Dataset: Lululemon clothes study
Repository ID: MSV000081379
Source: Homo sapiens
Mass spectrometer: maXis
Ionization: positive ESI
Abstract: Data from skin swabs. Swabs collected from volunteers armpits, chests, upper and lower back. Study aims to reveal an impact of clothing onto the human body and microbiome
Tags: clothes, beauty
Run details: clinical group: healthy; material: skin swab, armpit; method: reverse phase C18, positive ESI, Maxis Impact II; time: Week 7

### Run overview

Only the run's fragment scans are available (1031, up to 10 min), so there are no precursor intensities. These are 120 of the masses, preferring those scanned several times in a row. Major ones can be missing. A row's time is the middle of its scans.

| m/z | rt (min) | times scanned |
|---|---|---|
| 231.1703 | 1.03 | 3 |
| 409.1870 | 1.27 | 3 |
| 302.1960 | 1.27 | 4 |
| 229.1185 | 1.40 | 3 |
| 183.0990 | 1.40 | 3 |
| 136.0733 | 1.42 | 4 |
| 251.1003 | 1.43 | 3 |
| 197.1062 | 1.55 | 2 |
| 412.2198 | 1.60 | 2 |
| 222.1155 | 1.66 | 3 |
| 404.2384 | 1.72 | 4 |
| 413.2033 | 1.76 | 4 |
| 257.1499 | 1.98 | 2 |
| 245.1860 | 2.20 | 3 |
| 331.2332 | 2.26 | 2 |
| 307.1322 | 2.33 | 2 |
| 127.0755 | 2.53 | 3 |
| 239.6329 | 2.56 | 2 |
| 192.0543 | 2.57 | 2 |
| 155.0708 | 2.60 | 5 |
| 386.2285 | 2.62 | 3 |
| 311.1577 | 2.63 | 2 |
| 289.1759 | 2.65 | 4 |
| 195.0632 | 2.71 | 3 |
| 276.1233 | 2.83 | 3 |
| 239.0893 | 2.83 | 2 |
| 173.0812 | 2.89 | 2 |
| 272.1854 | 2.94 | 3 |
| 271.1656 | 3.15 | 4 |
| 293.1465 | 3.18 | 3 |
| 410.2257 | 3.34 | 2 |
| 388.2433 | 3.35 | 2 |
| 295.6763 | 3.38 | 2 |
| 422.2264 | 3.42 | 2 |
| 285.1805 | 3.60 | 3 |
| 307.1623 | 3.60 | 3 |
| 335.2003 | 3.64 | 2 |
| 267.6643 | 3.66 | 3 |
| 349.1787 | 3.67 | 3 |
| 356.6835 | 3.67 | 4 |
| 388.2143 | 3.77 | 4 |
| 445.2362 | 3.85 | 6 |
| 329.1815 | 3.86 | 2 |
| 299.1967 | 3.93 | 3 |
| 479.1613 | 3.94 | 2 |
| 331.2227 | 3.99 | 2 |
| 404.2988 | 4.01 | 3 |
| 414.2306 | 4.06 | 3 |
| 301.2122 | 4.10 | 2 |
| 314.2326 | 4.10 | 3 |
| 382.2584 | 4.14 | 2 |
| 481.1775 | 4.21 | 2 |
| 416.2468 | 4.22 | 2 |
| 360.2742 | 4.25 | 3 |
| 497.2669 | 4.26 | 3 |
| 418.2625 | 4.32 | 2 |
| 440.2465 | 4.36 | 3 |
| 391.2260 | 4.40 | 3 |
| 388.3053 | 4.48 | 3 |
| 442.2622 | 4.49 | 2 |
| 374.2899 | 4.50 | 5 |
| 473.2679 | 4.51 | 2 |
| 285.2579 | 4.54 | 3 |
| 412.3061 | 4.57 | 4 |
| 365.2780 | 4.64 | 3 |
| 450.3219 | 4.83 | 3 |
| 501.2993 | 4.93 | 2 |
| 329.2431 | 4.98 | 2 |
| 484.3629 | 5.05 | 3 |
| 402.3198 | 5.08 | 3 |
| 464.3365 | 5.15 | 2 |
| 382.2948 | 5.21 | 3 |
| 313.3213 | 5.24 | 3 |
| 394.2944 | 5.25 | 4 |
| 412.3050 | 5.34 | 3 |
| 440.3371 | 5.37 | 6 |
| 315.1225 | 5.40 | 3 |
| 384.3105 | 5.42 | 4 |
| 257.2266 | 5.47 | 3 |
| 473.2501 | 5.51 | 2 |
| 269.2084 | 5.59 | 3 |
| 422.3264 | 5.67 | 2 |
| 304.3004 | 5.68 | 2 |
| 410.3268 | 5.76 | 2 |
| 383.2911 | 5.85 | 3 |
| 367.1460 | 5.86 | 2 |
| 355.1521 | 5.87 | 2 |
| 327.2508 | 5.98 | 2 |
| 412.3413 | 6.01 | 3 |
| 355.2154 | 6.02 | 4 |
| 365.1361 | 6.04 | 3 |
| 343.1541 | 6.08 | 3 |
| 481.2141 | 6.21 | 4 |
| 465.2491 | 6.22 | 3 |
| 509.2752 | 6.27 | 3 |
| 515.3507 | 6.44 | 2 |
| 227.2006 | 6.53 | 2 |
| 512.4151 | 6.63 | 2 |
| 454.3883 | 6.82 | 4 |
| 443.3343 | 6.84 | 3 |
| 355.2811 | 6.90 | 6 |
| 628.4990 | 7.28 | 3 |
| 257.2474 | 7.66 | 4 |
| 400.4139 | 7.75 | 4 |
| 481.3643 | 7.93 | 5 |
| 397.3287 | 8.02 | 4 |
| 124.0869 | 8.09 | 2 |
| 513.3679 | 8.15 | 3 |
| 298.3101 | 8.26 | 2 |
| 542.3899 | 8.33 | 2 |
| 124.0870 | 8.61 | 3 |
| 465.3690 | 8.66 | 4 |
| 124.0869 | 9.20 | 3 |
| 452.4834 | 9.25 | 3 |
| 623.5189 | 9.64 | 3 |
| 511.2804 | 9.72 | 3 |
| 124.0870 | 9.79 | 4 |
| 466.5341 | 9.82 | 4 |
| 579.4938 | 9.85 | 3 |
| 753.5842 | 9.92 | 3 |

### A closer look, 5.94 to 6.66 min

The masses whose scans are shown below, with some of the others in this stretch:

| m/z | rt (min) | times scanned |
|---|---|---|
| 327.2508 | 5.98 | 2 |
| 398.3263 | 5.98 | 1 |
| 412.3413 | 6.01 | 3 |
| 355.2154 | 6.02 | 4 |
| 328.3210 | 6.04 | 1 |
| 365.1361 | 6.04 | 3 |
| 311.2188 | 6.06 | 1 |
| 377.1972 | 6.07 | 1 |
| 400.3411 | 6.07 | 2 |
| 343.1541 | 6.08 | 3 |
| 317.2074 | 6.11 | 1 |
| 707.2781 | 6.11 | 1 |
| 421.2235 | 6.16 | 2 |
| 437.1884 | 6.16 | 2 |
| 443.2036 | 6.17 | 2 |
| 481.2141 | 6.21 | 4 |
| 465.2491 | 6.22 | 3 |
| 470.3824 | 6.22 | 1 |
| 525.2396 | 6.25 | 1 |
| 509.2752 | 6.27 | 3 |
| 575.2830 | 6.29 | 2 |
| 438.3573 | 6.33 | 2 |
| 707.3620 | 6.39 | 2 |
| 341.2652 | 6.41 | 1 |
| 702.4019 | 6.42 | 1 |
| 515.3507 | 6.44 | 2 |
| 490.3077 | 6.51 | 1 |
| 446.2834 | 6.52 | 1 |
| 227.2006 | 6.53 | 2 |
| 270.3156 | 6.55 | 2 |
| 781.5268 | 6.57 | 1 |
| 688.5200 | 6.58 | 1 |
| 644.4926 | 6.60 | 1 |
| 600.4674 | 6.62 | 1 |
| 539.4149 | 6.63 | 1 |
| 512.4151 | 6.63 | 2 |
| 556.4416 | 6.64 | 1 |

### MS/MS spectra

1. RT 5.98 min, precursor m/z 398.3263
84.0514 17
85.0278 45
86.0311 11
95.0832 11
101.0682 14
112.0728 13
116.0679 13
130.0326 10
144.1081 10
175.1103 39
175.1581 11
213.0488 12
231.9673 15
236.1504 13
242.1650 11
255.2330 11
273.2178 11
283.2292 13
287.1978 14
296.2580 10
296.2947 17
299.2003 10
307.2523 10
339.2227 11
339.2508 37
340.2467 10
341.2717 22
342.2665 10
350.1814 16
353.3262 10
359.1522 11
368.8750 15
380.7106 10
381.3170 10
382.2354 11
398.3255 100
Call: Best ion formula, uncertain: C23H44NO4+.

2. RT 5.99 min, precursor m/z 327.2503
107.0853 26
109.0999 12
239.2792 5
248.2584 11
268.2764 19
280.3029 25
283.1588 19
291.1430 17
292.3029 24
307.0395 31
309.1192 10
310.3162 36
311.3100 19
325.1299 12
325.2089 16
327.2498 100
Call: Best ion formula, uncertain: C19H35O4+. A better scan would help confirm this.

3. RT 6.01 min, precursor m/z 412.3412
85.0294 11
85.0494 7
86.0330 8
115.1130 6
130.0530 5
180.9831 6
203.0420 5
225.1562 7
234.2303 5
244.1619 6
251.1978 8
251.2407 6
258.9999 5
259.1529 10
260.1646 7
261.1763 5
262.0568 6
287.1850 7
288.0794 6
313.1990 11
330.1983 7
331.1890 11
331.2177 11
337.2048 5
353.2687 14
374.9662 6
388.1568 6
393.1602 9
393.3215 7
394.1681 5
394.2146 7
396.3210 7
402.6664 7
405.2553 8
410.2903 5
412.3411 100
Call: Best ion formula, uncertain: C24H46NO4+. A better scan would help confirm this.

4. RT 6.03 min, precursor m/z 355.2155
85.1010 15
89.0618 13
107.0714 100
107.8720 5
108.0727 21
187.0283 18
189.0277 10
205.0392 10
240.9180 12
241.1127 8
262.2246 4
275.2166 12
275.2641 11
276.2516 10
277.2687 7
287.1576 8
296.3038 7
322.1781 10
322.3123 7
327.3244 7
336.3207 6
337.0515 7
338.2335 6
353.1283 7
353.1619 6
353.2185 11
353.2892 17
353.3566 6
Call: [M+H]+ of C16H34O6S; probably 2-(2-dodecoxyethoxy)ethyl hydrogen sulfate, CCCCCCCCCCCCOCCOCCOS(=O)(=O)O or a near isomer. (p = 0.71). Class: Organic sulfuric acids and derivatives. A better scan would help confirm this.
Fragment ions:
85.1010: C6H13+
107.0714: C4H11O3+
187.0283: C4H11O6S+
241.1127: C9H21O5S+

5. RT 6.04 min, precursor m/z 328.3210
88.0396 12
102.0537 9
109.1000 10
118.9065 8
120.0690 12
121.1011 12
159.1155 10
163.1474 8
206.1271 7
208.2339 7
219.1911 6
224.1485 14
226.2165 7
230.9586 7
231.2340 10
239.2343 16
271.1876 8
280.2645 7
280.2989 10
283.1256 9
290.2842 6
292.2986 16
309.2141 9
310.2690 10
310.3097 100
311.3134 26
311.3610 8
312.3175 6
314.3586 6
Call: Ion C20H42NO2+, likely [M+H]+ of C20H41NO2; structure open. (p = 0.72).
Fragment ions:
88.0396: C3H6NO2+
102.0537: C4H8NO2+
109.1000: C8H13+
121.1011: C9H13+
163.1474: C12H19+
226.2165: C14H28NO+
231.2340: C14H31O2+ (C6H11N lost)
239.2343: C16H31O+ (C4H11NO lost)
280.2645: C18H34NO+
280.2989: C19H38N+ (CH4O2 lost)
292.2986: C20H38N+ (2 H2O lost)
310.3097: C20H40NO+ (H2O lost)

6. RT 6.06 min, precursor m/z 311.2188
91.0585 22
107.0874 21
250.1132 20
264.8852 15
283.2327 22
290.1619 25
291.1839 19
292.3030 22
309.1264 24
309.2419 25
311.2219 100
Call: Best ion formula, uncertain: C16H32NaO4+. This ion alone may not settle the call.

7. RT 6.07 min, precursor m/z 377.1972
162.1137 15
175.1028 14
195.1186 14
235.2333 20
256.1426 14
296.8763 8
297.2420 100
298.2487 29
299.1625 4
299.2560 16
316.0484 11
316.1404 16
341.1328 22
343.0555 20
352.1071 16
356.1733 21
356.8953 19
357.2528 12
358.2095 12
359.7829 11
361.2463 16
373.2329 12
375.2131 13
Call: Elutes with scan 4, and the two masses fit one molecule, C16H34O6S, as [M+H]+ there and [M+Na]+ here. So this ion is probably C16H34NaO6S+.

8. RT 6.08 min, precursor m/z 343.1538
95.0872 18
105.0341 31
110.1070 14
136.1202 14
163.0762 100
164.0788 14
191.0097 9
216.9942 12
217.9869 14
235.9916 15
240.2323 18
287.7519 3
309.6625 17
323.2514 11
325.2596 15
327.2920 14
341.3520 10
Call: Likely Di(propylene glycol) dibenzoate, CC(COCC(C)OC(=O)c1ccccc1)OC(=O)c1ccccc1 (C20H22O5, [M+H]+).

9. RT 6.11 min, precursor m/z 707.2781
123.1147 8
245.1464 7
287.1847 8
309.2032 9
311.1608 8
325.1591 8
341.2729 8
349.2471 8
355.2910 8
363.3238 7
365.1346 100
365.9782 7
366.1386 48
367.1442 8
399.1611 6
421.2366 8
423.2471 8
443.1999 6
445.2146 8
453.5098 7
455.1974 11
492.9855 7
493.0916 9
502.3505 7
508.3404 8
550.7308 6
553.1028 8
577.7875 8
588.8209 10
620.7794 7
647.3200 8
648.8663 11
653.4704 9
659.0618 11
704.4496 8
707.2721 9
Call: Appears at about the same time as scan 8, and the two masses fit one molecule, C20H22O5, as [M+H]+ there and [2M+Na]+ here. Tentatively Di(propylene glycol) dibenzoate, CC(COCC(C)OC(=O)c1ccccc1)OC(=O)c1ccccc1 (C20H22O5, [2M+Na]+). This ion alone may not settle the call. (p = 0.52).
Fragment ions:
349.2471: C23H34NaO+
423.2471: C25H36NaO4+
493.0916: C27H18NaO8+

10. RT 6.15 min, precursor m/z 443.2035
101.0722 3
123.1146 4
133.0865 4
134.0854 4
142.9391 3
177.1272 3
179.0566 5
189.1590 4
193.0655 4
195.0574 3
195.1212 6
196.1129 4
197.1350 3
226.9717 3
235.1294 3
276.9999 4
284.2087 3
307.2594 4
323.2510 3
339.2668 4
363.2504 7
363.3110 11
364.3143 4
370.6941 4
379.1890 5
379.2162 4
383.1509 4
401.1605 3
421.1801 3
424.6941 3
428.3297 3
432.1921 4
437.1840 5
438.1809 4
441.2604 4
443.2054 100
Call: Losses from the precursor: C3H6 to 401.1605, CH2O2 + H2O to 379.1890, SO3 to 363.2504. By mass alone: 101.0722 C4H9N2O+. No confident formula. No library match.

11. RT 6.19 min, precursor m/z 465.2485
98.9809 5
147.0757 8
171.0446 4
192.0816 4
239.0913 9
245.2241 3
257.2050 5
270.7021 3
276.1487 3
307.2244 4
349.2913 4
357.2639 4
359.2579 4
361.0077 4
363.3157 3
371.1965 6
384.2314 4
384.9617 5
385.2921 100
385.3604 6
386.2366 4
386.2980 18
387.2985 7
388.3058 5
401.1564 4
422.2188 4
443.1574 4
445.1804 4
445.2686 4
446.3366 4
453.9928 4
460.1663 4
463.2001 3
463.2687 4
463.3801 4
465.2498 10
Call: Tentatively CCCCCCCCCCCCOCCOCCOCCOCCOS(=O)(=O)O or a related isomer (C20H42O8S, [M+Na]+). This ion alone may not settle the call. (p = 0.69).
Fragment ions:
349.2913: C19H41O5+
385.2921: C20H42NaO5+ (SO3 lost)
465.2498: C20H42NaO8S+ precursor

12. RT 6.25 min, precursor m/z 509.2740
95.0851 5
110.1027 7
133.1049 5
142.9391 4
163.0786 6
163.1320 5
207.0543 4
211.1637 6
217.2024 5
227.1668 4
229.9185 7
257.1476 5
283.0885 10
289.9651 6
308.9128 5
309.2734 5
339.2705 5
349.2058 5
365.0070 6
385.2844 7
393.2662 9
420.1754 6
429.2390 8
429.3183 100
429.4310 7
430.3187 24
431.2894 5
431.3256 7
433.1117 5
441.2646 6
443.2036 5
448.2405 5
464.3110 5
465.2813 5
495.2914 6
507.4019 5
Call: Tentatively C12-alkyl-5-ethoxy-sulfate, CCCCCCCCCCCCOCCOCCOCCOCCOCCOS(=O)(=O)O or a related isomer (C22H46O9S, [M+Na]+). (p = 0.64). Class: Organic sulfuric acids and derivatives. This ion alone may not settle the call.
Fragment ions:
95.0851: C7H11+
133.1049: C7H17S+
163.0786: C7H15O2S+
163.1320: C8H19O3+
227.1668: C13H23O3+
309.2734: C18H38NaO2+
349.2058: C17H33O5S+
393.2662: C20H41O5S+
429.3183: C22H46NaO6+ (SO3 lost)

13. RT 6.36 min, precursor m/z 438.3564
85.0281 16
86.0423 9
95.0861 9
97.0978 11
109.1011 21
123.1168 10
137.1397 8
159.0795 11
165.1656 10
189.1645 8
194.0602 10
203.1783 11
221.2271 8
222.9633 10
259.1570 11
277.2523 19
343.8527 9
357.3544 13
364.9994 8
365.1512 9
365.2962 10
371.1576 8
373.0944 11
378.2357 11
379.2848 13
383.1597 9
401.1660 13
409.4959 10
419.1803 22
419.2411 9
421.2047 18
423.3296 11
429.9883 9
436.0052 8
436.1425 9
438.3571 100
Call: Best ion formula, uncertain: C26H48NO4+. A better scan would help confirm this.

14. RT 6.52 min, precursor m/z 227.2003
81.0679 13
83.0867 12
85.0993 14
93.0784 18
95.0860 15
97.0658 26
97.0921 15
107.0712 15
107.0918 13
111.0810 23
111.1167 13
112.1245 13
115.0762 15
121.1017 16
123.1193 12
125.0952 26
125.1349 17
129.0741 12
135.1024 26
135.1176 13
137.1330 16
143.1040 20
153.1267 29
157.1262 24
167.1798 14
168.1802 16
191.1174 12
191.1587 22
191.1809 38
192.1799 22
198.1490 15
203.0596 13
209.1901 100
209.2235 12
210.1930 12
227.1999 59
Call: The ion is C14H27O2+. (p = 1.00).
Fragment ions:
83.0867: C6H11+
95.0860: C7H11+
97.0658: C6H9O+
111.0810: C7H11O+
111.1167: C8H15+
115.0762: C6H11O2+
121.1017: C9H13+
125.0952: C8H13O+
137.1330: C10H17+ (C4H10O2 lost)
153.1267: C10H17O+ (C4H10O lost)
167.1798: C12H23+ (C2H4O2 lost)
191.1809: C14H23+ (2 H2O lost)
209.1901: C14H25O+ (H2O lost)
227.1999: C14H27O2+ precursor
Possible structures for C14H26O2 [M+H]+ (probability):
delta-Tetradecalactone, CCCCCCCCCC1CCCC(=O)O1: 9%
not listed: 91%

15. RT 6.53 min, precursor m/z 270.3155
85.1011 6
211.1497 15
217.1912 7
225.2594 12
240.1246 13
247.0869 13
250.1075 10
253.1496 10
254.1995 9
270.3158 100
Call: Best ion formula, uncertain: C18H40N+.

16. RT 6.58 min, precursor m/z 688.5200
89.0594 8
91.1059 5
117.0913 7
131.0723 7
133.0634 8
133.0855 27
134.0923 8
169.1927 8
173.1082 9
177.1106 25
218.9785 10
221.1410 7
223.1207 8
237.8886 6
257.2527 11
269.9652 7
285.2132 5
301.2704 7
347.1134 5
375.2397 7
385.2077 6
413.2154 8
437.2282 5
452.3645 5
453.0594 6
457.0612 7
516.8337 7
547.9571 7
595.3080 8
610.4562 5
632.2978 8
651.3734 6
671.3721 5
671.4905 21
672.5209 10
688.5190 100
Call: Best ion formula, uncertain: C34H74NO12+.

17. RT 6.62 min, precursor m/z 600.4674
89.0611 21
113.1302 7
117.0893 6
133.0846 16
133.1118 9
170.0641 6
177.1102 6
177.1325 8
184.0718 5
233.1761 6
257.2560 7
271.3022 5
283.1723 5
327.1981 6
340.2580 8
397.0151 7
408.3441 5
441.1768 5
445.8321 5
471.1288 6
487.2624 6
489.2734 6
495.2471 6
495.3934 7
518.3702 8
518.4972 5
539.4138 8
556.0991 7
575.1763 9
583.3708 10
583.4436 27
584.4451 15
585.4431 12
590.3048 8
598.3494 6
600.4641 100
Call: The ion is C30H66NO10+.

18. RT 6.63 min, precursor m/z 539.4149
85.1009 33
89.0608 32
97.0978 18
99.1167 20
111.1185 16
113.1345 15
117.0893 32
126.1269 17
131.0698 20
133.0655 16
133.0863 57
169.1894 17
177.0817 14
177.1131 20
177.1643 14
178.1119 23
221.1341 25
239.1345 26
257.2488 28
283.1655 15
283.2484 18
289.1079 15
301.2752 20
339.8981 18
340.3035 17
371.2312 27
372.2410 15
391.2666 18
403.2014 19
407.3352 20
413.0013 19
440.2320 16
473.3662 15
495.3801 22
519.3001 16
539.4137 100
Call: Ion C28H59O9+, likely [M+H]+ of C28H58O9; structure open.

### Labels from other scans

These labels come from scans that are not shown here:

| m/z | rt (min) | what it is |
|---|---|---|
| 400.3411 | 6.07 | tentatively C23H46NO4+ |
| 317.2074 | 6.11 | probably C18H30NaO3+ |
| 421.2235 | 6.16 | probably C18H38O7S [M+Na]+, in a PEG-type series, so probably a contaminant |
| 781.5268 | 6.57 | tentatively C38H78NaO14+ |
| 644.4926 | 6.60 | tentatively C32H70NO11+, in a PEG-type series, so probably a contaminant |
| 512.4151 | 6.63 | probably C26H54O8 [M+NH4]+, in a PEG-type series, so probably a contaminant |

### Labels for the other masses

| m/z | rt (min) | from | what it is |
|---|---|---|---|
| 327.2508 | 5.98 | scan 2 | tentatively C19H35O4+ |
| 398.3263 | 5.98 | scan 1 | tentatively C23H44NO4+ |
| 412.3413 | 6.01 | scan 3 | tentatively C24H46NO4+ |
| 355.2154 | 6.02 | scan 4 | likely 2-(2-dodecoxyethoxy)ethyl hydrogen sulfate or an isomer, C16H34O6S [M+H]+, usually a lab contaminant |
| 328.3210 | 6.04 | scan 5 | probably C20H41NO2 [M+H]+ |
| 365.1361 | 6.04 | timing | probably [M+Na]+ of the molecule that gives 343.1541 (likely Di(propylene glycol) dibenzoate), usually a lab contaminant |
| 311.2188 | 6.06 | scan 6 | tentatively C16H32NaO4+ |
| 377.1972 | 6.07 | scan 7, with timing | probably [M+Na]+ of the molecule that gives 355.2154 (likely 2-(2-dodecoxyethoxy)ethyl hydrogen sulfate or an isomer), usually a lab contaminant |
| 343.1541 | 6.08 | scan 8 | likely Di(propylene glycol) dibenzoate, C20H22O5 [M+H]+, usually a lab contaminant |
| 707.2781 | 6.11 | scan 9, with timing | probably [2M+Na]+ of the molecule that gives 343.1541 (likely Di(propylene glycol) dibenzoate), usually a lab contaminant |
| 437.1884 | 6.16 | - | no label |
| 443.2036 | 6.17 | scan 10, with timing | probably [M+2Na-H]+ of the molecule that gives 421.2235 (C18H38O7S), in a PEG-type series, so probably a contaminant |
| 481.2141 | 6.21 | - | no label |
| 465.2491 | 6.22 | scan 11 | tentatively CCCCCCCCCCCCOCCOCCOCCOCCOS(=O)(=O)O or an isomer, C20H42O8S [M+Na]+, usually a lab contaminant |
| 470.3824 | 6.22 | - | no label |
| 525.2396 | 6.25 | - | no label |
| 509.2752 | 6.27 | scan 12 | tentatively C12-alkyl-5-ethoxy-sulfate or an isomer, C22H46O9S [M+Na]+, usually a lab contaminant |
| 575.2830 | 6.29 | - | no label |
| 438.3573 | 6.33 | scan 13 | tentatively C26H48NO4+ |
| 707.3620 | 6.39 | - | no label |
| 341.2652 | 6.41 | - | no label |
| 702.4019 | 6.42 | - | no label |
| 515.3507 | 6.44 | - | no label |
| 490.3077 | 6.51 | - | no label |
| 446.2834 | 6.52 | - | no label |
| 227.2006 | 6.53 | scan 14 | C14H27O2+ |
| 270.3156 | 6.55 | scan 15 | tentatively C18H40N+ |
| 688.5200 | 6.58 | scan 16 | tentatively C34H74NO12+, in a PEG-type series, so probably a contaminant |
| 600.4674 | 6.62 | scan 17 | probably C30H66NO10+, in a PEG-type series, so probably a contaminant |
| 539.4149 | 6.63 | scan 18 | probably C28H58O9 [M+H]+ |
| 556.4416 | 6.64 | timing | probably [M+NH4]+ of the molecule that gives 539.4149 (C28H58O9) |

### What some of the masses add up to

- At 6.02 min, 2 masses probably come from one molecule, likely 2-(2-dodecoxyethoxy)ethyl hydrogen sulfate or an isomer (C16H34O6S), usually a lab contaminant: 355.2154 [M+H]+ and 377.1972 [M+Na]+.
- At 6.08 min, 3 masses probably come from one molecule, likely Di(propylene glycol) dibenzoate (C20H22O5), usually a lab contaminant: 343.1541 [M+H]+, 365.1361 [M+Na]+ and 707.2781 [2M+Na]+.
- At 6.16 min, 2 masses probably come from one molecule, C18H38O7S, in a PEG-type series, so probably a contaminant: 421.2235 [M+Na]+ and 443.2036 [M+2Na-H]+.
- At 6.63 min, 2 masses probably come from one molecule, C28H58O9: 539.4149 [M+H]+ and 556.4416 [M+NH4]+.